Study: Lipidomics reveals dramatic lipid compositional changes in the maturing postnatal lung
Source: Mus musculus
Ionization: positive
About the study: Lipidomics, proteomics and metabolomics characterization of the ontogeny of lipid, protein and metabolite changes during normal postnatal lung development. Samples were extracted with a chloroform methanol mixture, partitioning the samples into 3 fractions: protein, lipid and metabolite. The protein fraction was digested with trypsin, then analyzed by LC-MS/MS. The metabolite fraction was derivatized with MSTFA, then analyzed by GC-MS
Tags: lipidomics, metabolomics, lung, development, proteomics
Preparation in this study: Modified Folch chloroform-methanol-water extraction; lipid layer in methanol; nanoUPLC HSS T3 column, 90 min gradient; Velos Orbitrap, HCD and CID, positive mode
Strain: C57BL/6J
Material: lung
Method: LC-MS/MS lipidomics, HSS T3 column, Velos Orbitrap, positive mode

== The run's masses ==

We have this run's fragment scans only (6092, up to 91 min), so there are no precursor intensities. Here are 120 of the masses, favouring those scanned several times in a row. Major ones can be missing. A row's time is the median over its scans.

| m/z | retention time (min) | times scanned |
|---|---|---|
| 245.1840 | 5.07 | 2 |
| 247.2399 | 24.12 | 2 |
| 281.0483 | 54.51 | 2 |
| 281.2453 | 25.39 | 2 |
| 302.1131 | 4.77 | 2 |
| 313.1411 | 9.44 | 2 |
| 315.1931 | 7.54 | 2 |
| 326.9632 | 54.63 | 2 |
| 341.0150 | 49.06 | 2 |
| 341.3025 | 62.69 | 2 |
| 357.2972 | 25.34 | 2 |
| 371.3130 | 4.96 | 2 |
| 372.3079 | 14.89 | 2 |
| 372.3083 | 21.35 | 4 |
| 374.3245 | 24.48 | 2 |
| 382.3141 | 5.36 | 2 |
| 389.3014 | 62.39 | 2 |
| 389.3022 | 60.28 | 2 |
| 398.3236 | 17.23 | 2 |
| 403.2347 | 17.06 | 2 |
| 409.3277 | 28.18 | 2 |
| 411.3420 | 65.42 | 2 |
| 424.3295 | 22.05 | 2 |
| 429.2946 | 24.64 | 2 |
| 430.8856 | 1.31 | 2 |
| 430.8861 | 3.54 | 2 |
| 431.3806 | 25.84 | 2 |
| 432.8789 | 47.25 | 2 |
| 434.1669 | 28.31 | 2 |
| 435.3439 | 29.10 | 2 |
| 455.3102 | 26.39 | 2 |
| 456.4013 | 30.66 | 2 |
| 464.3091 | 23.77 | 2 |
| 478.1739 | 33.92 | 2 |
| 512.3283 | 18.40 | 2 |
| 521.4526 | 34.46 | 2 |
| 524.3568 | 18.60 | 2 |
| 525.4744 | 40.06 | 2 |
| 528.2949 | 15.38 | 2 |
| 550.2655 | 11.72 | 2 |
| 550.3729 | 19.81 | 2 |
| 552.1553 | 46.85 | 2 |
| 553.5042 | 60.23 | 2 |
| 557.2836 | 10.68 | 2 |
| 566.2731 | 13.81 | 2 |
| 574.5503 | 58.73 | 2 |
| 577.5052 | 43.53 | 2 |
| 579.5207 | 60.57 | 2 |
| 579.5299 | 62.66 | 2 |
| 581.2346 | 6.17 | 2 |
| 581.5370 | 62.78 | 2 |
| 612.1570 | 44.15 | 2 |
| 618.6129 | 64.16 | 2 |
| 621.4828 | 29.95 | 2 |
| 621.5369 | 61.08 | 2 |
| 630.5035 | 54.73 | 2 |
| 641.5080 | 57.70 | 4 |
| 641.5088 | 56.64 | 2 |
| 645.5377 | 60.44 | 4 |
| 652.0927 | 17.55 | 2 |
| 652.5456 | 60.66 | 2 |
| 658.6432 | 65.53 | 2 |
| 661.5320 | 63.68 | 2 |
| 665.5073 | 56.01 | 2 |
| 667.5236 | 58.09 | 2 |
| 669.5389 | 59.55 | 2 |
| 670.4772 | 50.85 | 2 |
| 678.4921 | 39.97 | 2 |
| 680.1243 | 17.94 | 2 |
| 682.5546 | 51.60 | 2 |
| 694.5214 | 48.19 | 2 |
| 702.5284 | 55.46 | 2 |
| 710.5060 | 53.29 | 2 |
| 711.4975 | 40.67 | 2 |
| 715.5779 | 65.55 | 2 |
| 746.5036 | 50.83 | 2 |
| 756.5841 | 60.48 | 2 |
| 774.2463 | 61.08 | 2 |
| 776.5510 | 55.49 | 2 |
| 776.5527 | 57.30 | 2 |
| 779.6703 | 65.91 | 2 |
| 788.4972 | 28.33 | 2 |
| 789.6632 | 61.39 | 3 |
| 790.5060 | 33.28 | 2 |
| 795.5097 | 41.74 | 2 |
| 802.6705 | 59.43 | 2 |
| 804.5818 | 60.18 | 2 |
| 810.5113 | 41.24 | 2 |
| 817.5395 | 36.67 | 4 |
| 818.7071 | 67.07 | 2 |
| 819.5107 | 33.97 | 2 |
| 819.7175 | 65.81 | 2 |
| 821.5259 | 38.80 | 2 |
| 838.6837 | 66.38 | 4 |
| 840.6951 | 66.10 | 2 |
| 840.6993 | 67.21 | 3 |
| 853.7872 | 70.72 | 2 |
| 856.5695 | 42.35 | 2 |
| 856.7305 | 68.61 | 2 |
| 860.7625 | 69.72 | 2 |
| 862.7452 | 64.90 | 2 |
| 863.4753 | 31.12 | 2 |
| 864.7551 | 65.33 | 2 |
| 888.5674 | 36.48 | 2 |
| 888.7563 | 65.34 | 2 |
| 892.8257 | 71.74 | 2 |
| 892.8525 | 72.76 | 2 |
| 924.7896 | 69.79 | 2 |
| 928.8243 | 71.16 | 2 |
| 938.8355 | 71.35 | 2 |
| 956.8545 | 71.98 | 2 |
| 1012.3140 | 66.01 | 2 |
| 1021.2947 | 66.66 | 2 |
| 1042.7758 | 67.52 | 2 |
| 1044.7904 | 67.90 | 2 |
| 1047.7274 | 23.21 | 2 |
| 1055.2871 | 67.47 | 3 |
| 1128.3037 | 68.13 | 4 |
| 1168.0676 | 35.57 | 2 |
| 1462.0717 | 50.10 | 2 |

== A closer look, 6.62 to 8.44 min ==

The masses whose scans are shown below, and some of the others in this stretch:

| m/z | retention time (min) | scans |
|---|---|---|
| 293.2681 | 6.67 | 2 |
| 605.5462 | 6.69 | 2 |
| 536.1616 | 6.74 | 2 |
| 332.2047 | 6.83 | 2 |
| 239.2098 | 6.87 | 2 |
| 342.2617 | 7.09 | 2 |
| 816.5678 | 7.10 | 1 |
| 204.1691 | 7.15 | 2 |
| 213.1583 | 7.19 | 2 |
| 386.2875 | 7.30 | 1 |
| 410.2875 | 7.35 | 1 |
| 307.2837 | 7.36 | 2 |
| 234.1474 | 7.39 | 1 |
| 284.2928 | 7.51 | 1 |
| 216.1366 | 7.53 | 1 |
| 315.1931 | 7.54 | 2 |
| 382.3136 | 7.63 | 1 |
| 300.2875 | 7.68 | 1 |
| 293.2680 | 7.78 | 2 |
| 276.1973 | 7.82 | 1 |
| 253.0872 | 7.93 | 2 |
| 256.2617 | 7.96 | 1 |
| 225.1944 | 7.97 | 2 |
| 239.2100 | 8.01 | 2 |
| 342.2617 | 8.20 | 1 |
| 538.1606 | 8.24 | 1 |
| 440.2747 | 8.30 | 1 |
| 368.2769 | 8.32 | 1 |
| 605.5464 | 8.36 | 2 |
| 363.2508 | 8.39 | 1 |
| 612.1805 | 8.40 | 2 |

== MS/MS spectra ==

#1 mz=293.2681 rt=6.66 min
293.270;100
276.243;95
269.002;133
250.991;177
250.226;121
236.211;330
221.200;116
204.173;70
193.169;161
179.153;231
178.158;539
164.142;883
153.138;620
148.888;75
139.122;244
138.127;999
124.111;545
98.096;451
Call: Ion C17H33N4+, likely [M+H]+ of C17H32N4; structure open.
Peaks: m/z 98.096 C6H12N+; m/z 124.111 C8H14N+; m/z 138.127 C9H16N+; m/z 139.122 C8H15N2+; m/z 153.138 C9H17N2+; m/z 164.142 C11H18N+; m/z 178.158 C12H20N+; m/z 179.153 C11H19N2+; m/z 193.169 C12H21N2+; m/z 204.173 C14H22N+; m/z 221.200 C14H25N2+; m/z 236.211 C14H26N3+; m/z 250.226 C15H28N3+; m/z 276.243 C17H30N3+; m/z 293.270 C17H33N4+ (precursor)

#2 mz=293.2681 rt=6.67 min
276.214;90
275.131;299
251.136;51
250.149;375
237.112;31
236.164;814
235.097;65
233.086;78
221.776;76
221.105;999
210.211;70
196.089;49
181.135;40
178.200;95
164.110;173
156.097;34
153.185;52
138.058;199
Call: Composition C17H33N4+; not identified further. This scan alone may not settle the call. Much of the strong signal is not assigned to this ion.

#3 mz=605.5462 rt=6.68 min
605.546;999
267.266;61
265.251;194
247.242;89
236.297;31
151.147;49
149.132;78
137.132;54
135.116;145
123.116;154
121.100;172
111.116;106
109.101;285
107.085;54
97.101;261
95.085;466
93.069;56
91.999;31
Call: Ion C39H73O4+, likely [M+H-H2O]+ of C39H74O5; structure open.
Peaks: m/z 93.069 C7H9+; m/z 95.085 C7H11+; m/z 97.101 C7H13+; m/z 107.085 C8H11+; m/z 109.101 C8H13+; m/z 111.116 C8H15+; m/z 121.100 C9H13+; m/z 123.116 C9H15+; m/z 135.116 C10H15+; m/z 137.132 C10H17+; m/z 149.132 C11H17+; m/z 151.147 C11H19+; m/z 265.251 C18H33O+; m/z 267.266 C18H35O+; m/z 605.546 C39H73O4+ (precursor)

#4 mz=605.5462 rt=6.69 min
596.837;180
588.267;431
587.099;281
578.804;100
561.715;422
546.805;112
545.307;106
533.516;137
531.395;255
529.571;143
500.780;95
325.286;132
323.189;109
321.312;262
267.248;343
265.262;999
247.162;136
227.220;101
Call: Composition C39H73O4+; not identified further. This scan alone may not settle the call. Much of the strong signal is not assigned to this ion.

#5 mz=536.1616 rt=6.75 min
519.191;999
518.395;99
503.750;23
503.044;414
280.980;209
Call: Reads as siloxane background ion. This scan alone may not settle the call.

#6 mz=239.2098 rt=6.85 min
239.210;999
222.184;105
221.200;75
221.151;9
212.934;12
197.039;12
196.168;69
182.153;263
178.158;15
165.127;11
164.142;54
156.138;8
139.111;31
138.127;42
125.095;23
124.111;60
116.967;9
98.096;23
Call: Ion C14H27N2O+, likely [M+H]+ of C14H26N2O; structure open.
Peaks: m/z 98.096 C6H12N+; m/z 124.111 C8H14N+; m/z 125.095 C8H13O+; m/z 138.127 C9H16N+; m/z 139.111 C9H15O+; m/z 164.142 C11H18N+; m/z 165.127 C11H17O+; m/z 178.158 C12H20N+; m/z 182.153 C11H20NO+; m/z 196.168 C12H22NO+; m/z 221.200 C14H25N2+; m/z 222.184 C14H24NO+; m/z 239.210 C14H27N2O+ (precursor)

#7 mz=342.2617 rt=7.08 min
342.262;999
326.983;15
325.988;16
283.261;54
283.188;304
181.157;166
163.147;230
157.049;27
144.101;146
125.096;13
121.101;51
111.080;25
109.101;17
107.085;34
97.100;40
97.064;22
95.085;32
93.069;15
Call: Composition C19H36NO4+; not identified further.
Peaks: m/z 93.069 C7H9+; m/z 95.085 C7H11+; m/z 97.064 C6H9O+; m/z 97.100 C7H13+; m/z 107.085 C8H11+; m/z 109.101 C8H13+; m/z 111.080 C7H11O+; m/z 121.101 C9H13+; m/z 125.096 C8H13O+; m/z 144.101 C7H14NO2+; m/z 157.049 C7H9O4+; m/z 163.147 C12H19+; m/z 181.157 C12H21O+; m/z 283.188 C16H27O4+; m/z 283.261 C18H35O2+; m/z 342.262 C19H36NO4+ (precursor)

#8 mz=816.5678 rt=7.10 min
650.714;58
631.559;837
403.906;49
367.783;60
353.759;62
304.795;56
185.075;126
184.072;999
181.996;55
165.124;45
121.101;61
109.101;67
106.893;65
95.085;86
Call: PS 38:2, C44H82NO10P, [M+H]+; phosphatidylserine by its class-specific fragments. Sum composition; the individual chains are not resolved.
Peaks: m/z 95.085 C7H11+; m/z 109.101 C8H13+; m/z 121.101 C9H13+

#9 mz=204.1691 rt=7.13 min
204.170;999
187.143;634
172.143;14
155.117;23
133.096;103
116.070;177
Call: Composition C9H22N3O2+; not identified further.
Chance of each structure for C9H21N3O2 [M+H]+: methyl N-[3-(4-aminobutylamino)propyl]carbamate, COC(=O)NCCCNCCCCN 0.10; NCCCNCCCCNC(=O)CO (in silico) 0.03; methyl N-[4-(3-aminopropylamino)butyl]carbamate, COC(=O)NCCCCNCCCN (in silico) 0.03; none of these 0.84
Peaks: m/z 116.070 C5H10NO2+; m/z 133.096 C5H13N2O2+; m/z 187.143 C9H19N2O2+; m/z 204.170 C9H22N3O2+ (precursor)

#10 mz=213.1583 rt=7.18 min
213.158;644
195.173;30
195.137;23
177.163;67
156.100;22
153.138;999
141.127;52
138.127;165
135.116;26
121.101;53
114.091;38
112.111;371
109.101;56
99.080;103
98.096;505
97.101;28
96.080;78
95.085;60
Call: Ion C11H21N2O2+, likely [M+H]+ of C11H20N2O2; structure open.
Peaks: m/z 95.085 C7H11+; m/z 96.080 C6H10N+; m/z 98.096 C6H12N+; m/z 99.080 C6H11O+; m/z 109.101 C8H13+; m/z 112.111 C7H14N+; m/z 121.101 C9H13+; m/z 138.127 C9H16N+; m/z 141.127 C9H17O+; m/z 153.138 C9H17N2+; m/z 213.158 C11H21N2O2+ (precursor)

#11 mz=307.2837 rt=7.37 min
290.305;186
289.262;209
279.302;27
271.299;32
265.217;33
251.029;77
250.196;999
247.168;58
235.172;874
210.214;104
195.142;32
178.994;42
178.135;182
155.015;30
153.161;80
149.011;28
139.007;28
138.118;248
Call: Composition C18H35N4+; not identified further. This scan alone may not settle the call. Much of the strong signal is not assigned to this ion.

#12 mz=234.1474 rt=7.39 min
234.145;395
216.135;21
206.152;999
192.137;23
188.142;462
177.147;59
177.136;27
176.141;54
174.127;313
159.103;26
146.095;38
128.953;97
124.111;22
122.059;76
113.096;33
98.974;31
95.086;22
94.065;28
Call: Composition C14H20NO2+; not identified further.
Peaks: m/z 122.059 C7H8NO+; m/z 174.127 C12H16N+; m/z 188.142 C13H18N+; m/z 206.152 C13H20NO+; m/z 234.145 C14H20NO2+ (precursor)

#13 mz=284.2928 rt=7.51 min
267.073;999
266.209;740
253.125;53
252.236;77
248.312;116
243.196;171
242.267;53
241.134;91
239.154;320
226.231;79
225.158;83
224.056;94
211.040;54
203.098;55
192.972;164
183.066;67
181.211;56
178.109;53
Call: Best ion formula, uncertain: C18H38NO+. Much of the strong signal is not assigned to this ion.

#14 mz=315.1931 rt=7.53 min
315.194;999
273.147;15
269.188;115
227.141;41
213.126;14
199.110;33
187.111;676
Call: [M+H]+ of 1,4a-dimethyl-9-oxo-7-propan-2-yl-3,4,10,10a-tetrahydro-2H-phenanthrene-1-carboxylic acid (C20H26O3); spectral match. CC(C)c1ccc2c(c1)C(=O)CC1C(C)(C(=O)O)CCCC21C Isomers are not excluded.
Peaks: m/z 187.111 C13H15O+; m/z 199.110 C14H15O+; m/z 213.126 C15H17O+; m/z 227.141 C16H19O+; m/z 269.188 C19H25O+; m/z 273.147 C17H21O3+; m/z 315.194 C20H27O3+ (precursor)

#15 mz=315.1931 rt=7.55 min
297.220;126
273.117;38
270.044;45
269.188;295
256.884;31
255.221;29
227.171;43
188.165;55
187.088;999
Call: Composition C20H27O3+; not identified further. This scan alone may not settle the call. Much of the strong signal is not assigned to this ion.

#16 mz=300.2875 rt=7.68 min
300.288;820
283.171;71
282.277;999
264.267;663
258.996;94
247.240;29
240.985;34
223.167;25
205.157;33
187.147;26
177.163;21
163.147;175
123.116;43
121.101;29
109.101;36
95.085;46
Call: Ion C18H38NO2+, likely [M+H]+ of C18H37NO2; structure open.
Peaks: m/z 95.085 C7H11+; m/z 123.116 C9H15+; m/z 163.147 C12H19+; m/z 264.267 C18H34N+; m/z 282.277 C18H36NO+; m/z 300.288 C18H38NO2+ (precursor)

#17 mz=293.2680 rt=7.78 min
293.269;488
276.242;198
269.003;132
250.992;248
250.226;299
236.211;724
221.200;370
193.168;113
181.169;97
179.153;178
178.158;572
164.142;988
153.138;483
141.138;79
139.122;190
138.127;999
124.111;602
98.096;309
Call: Ion C17H33N4+, likely [M+H]+ of C17H32N4; structure open.
Peaks: m/z 98.096 C6H12N+; m/z 124.111 C8H14N+; m/z 138.127 C9H16N+; m/z 139.122 C8H15N2+; m/z 141.138 C8H17N2+; m/z 153.138 C9H17N2+; m/z 164.142 C11H18N+; m/z 178.158 C12H20N+; m/z 179.153 C11H19N2+; m/z 181.169 C11H21N2+; m/z 193.168 C12H21N2+; m/z 221.200 C14H25N2+; m/z 236.211 C14H26N3+; m/z 250.226 C15H28N3+; m/z 276.242 C17H30N3+; m/z 293.269 C17H33N4+ (precursor)

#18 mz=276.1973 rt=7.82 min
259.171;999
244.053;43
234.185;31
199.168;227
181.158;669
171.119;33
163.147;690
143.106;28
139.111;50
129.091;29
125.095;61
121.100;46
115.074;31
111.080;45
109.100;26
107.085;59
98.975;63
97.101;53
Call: Ranked ion formulas (unconfirmed): C14H30NO2S+ 0.64. The first would be C14H29NO2S as [M+H]+. If C14H30NO2S+: assigned product ions: 259.171 C14H27O2S+, 199.168 C12H23O2+, 181.158 C12H21O+, 163.147 C12H19+, 139.111 C9H15O+, 125.095 C8H13O+, 121.100 C9H13+, 111.080 C7H11O+, 107.085 C8H11+, 97.101 C7H13+. Losses from the precursor: NH3 to 259.171.

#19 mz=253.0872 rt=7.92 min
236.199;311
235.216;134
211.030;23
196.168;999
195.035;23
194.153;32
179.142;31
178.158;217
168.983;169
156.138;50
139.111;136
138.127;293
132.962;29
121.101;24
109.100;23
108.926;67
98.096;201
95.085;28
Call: Small ions: 139.111 C9H15O+.

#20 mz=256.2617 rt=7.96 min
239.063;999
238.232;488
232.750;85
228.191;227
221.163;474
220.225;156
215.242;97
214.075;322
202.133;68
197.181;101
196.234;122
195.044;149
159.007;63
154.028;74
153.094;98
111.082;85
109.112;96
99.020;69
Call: Best ion formula, uncertain: C16H34NO+. Much of the strong signal is not assigned to this ion.

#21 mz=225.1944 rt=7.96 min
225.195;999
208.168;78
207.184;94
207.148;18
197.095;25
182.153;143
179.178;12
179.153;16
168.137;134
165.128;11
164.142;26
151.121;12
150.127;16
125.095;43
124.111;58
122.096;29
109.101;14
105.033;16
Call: Ion C13H25N2O+, likely [M+H]+ of C13H24N2O; structure open.
Peaks: m/z 105.033 C7H5O+; m/z 109.101 C8H13+; m/z 122.096 C8H12N+; m/z 124.111 C8H14N+; m/z 125.095 C8H13O+; m/z 150.127 C10H16N+; m/z 151.121 C9H15N2+; m/z 164.142 C11H18N+; m/z 168.137 C10H18NO+; m/z 179.153 C11H19N2+; m/z 182.153 C11H20NO+; m/z 207.184 C13H23N2+; m/z 208.168 C13H22NO+; m/z 225.195 C13H25N2O+ (precursor)

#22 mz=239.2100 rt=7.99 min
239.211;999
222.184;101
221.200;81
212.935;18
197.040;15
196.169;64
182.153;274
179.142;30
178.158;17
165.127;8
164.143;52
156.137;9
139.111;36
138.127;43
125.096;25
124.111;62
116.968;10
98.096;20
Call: Ion C14H27N2O+, likely [M+H]+ of C14H26N2O; structure open.
Peaks: m/z 98.096 C6H12N+; m/z 124.111 C8H14N+; m/z 125.096 C8H13O+; m/z 138.127 C9H16N+; m/z 139.111 C9H15O+; m/z 164.143 C11H18N+; m/z 178.158 C12H20N+; m/z 179.142 C12H19O+; m/z 182.153 C11H20NO+; m/z 196.169 C12H22NO+; m/z 221.200 C14H25N2+; m/z 222.184 C14H24NO+; m/z 239.211 C14H27N2O+ (precursor)

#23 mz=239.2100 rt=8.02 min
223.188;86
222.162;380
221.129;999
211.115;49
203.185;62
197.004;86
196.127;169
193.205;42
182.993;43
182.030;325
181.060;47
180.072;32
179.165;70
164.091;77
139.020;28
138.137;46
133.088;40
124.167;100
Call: Composition C14H27N2O+; not identified further. This scan alone may not settle the call. Much of the strong signal is not assigned to this ion.

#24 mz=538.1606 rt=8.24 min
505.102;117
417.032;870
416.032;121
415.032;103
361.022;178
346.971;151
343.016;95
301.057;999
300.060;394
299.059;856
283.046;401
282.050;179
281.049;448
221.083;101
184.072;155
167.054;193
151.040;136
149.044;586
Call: Small ions: 149.044 C5H9O5+.

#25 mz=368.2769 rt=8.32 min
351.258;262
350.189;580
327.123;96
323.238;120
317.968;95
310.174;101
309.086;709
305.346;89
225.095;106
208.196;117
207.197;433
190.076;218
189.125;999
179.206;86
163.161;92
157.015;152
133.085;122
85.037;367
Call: Best ion formula, uncertain: C21H38NO4+. Much of the strong signal is not assigned to this ion.

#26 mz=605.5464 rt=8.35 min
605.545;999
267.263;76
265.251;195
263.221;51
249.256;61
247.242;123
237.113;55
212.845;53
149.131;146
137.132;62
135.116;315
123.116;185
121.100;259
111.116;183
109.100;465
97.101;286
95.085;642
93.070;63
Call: Composition C39H73O4+; not identified further.
Peaks: m/z 93.070 C7H9+; m/z 95.085 C7H11+; m/z 97.101 C7H13+; m/z 109.100 C8H13+; m/z 111.116 C8H15+; m/z 121.100 C9H13+; m/z 123.116 C9H15+; m/z 135.116 C10H15+; m/z 137.132 C10H17+; m/z 149.131 C11H17+; m/z 249.256 C18H33+; m/z 263.221 C14H31O4+; m/z 265.251 C18H33O+; m/z 605.545 C39H73O4+ (precursor)

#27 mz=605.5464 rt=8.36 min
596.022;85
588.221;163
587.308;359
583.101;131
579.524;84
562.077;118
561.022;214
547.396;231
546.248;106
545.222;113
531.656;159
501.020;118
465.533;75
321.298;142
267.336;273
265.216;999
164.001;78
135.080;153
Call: Composition C39H73O4+; not identified further. This scan alone may not settle the call. Much of the strong signal is not assigned to this ion.

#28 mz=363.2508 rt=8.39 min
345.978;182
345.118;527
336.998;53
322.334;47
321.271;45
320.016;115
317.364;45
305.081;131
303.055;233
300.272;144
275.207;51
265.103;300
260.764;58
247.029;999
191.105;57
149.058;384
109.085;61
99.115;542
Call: Best ion formula, uncertain: C22H35O4+. This scan alone may not settle the call. Much of the strong signal is not assigned to this ion.

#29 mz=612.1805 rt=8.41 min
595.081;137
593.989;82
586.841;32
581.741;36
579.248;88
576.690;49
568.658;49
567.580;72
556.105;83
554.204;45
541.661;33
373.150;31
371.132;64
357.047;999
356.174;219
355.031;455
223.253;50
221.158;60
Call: Ranked ion formulas (unconfirmed): C34H30NO10+ 0.18.

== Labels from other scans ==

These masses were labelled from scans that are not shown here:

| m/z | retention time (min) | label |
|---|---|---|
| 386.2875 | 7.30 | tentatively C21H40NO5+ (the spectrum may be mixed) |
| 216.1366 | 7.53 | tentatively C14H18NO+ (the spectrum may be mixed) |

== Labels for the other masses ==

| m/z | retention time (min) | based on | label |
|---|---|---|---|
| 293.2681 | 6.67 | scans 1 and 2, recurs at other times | probably C17H32N4 [M+H]+ (perhaps background, or a peak's tail) |
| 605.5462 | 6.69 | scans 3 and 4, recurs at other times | probably C39H74O5 [M+H-H2O]+ (perhaps background, or a peak's tail) |
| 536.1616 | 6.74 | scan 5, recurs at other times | probably a siloxane background ion (perhaps background, or a peak's tail) |
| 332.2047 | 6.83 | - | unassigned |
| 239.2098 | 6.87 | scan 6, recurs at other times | probably C14H26N2O [M+H]+ (perhaps background, or a peak's tail) |
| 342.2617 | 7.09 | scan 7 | C19H36NO4+ |
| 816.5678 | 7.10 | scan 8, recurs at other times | PS 38:2, C44H82NO10P [M+H]+ (perhaps background, or a peak's tail) |
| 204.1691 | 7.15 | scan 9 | C9H22N3O2+ |
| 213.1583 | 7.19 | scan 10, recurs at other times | probably C11H20N2O2 [M+H]+ (perhaps background, or a peak's tail) |
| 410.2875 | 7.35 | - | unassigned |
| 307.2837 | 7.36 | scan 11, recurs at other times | probably C18H35N4+ (the spectrum may be mixed) (perhaps background, or a peak's tail) |
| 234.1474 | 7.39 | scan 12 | C14H20NO2+ |
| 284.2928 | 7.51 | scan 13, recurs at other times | tentatively C18H38NO+ (the spectrum may be mixed) (perhaps background, or a peak's tail) |
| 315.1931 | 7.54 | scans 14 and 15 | putatively 1,4a-dimethyl-9-oxo-7-propan-2-yl-3,4,10,10a-tetrahydro-2H-phenanthrene-1-carboxylic acid, C20H26O3 [M+H]+ |
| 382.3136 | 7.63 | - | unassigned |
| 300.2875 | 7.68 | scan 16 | probably C18H37NO2 [M+H]+ |
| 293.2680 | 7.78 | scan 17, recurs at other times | probably C17H32N4 [M+H]+ (perhaps background, or a peak's tail) |
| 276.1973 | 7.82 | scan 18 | unassigned |
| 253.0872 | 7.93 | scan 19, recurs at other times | unassigned (perhaps background, or a peak's tail) |
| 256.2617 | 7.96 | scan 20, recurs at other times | tentatively C16H34NO+ (the spectrum may be mixed) (perhaps background, or a peak's tail) |
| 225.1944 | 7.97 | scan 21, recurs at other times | probably C13H24N2O [M+H]+ (perhaps background, or a peak's tail) |
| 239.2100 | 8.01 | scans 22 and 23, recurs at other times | probably C14H26N2O [M+H]+ (perhaps background, or a peak's tail) |
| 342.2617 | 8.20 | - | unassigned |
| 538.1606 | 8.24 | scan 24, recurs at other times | unassigned (perhaps background, or a peak's tail) |
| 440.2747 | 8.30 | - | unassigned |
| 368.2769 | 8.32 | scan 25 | tentatively C21H38NO4+ (the spectrum may be mixed) |
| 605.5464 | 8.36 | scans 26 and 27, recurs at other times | C39H73O4+ (perhaps background, or a peak's tail) |
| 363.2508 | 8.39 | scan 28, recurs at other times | tentatively C22H35O4+ (the spectrum may be mixed) (perhaps background, or a peak's tail) |
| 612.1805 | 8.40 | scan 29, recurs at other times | unassigned (perhaps background, or a peak's tail) |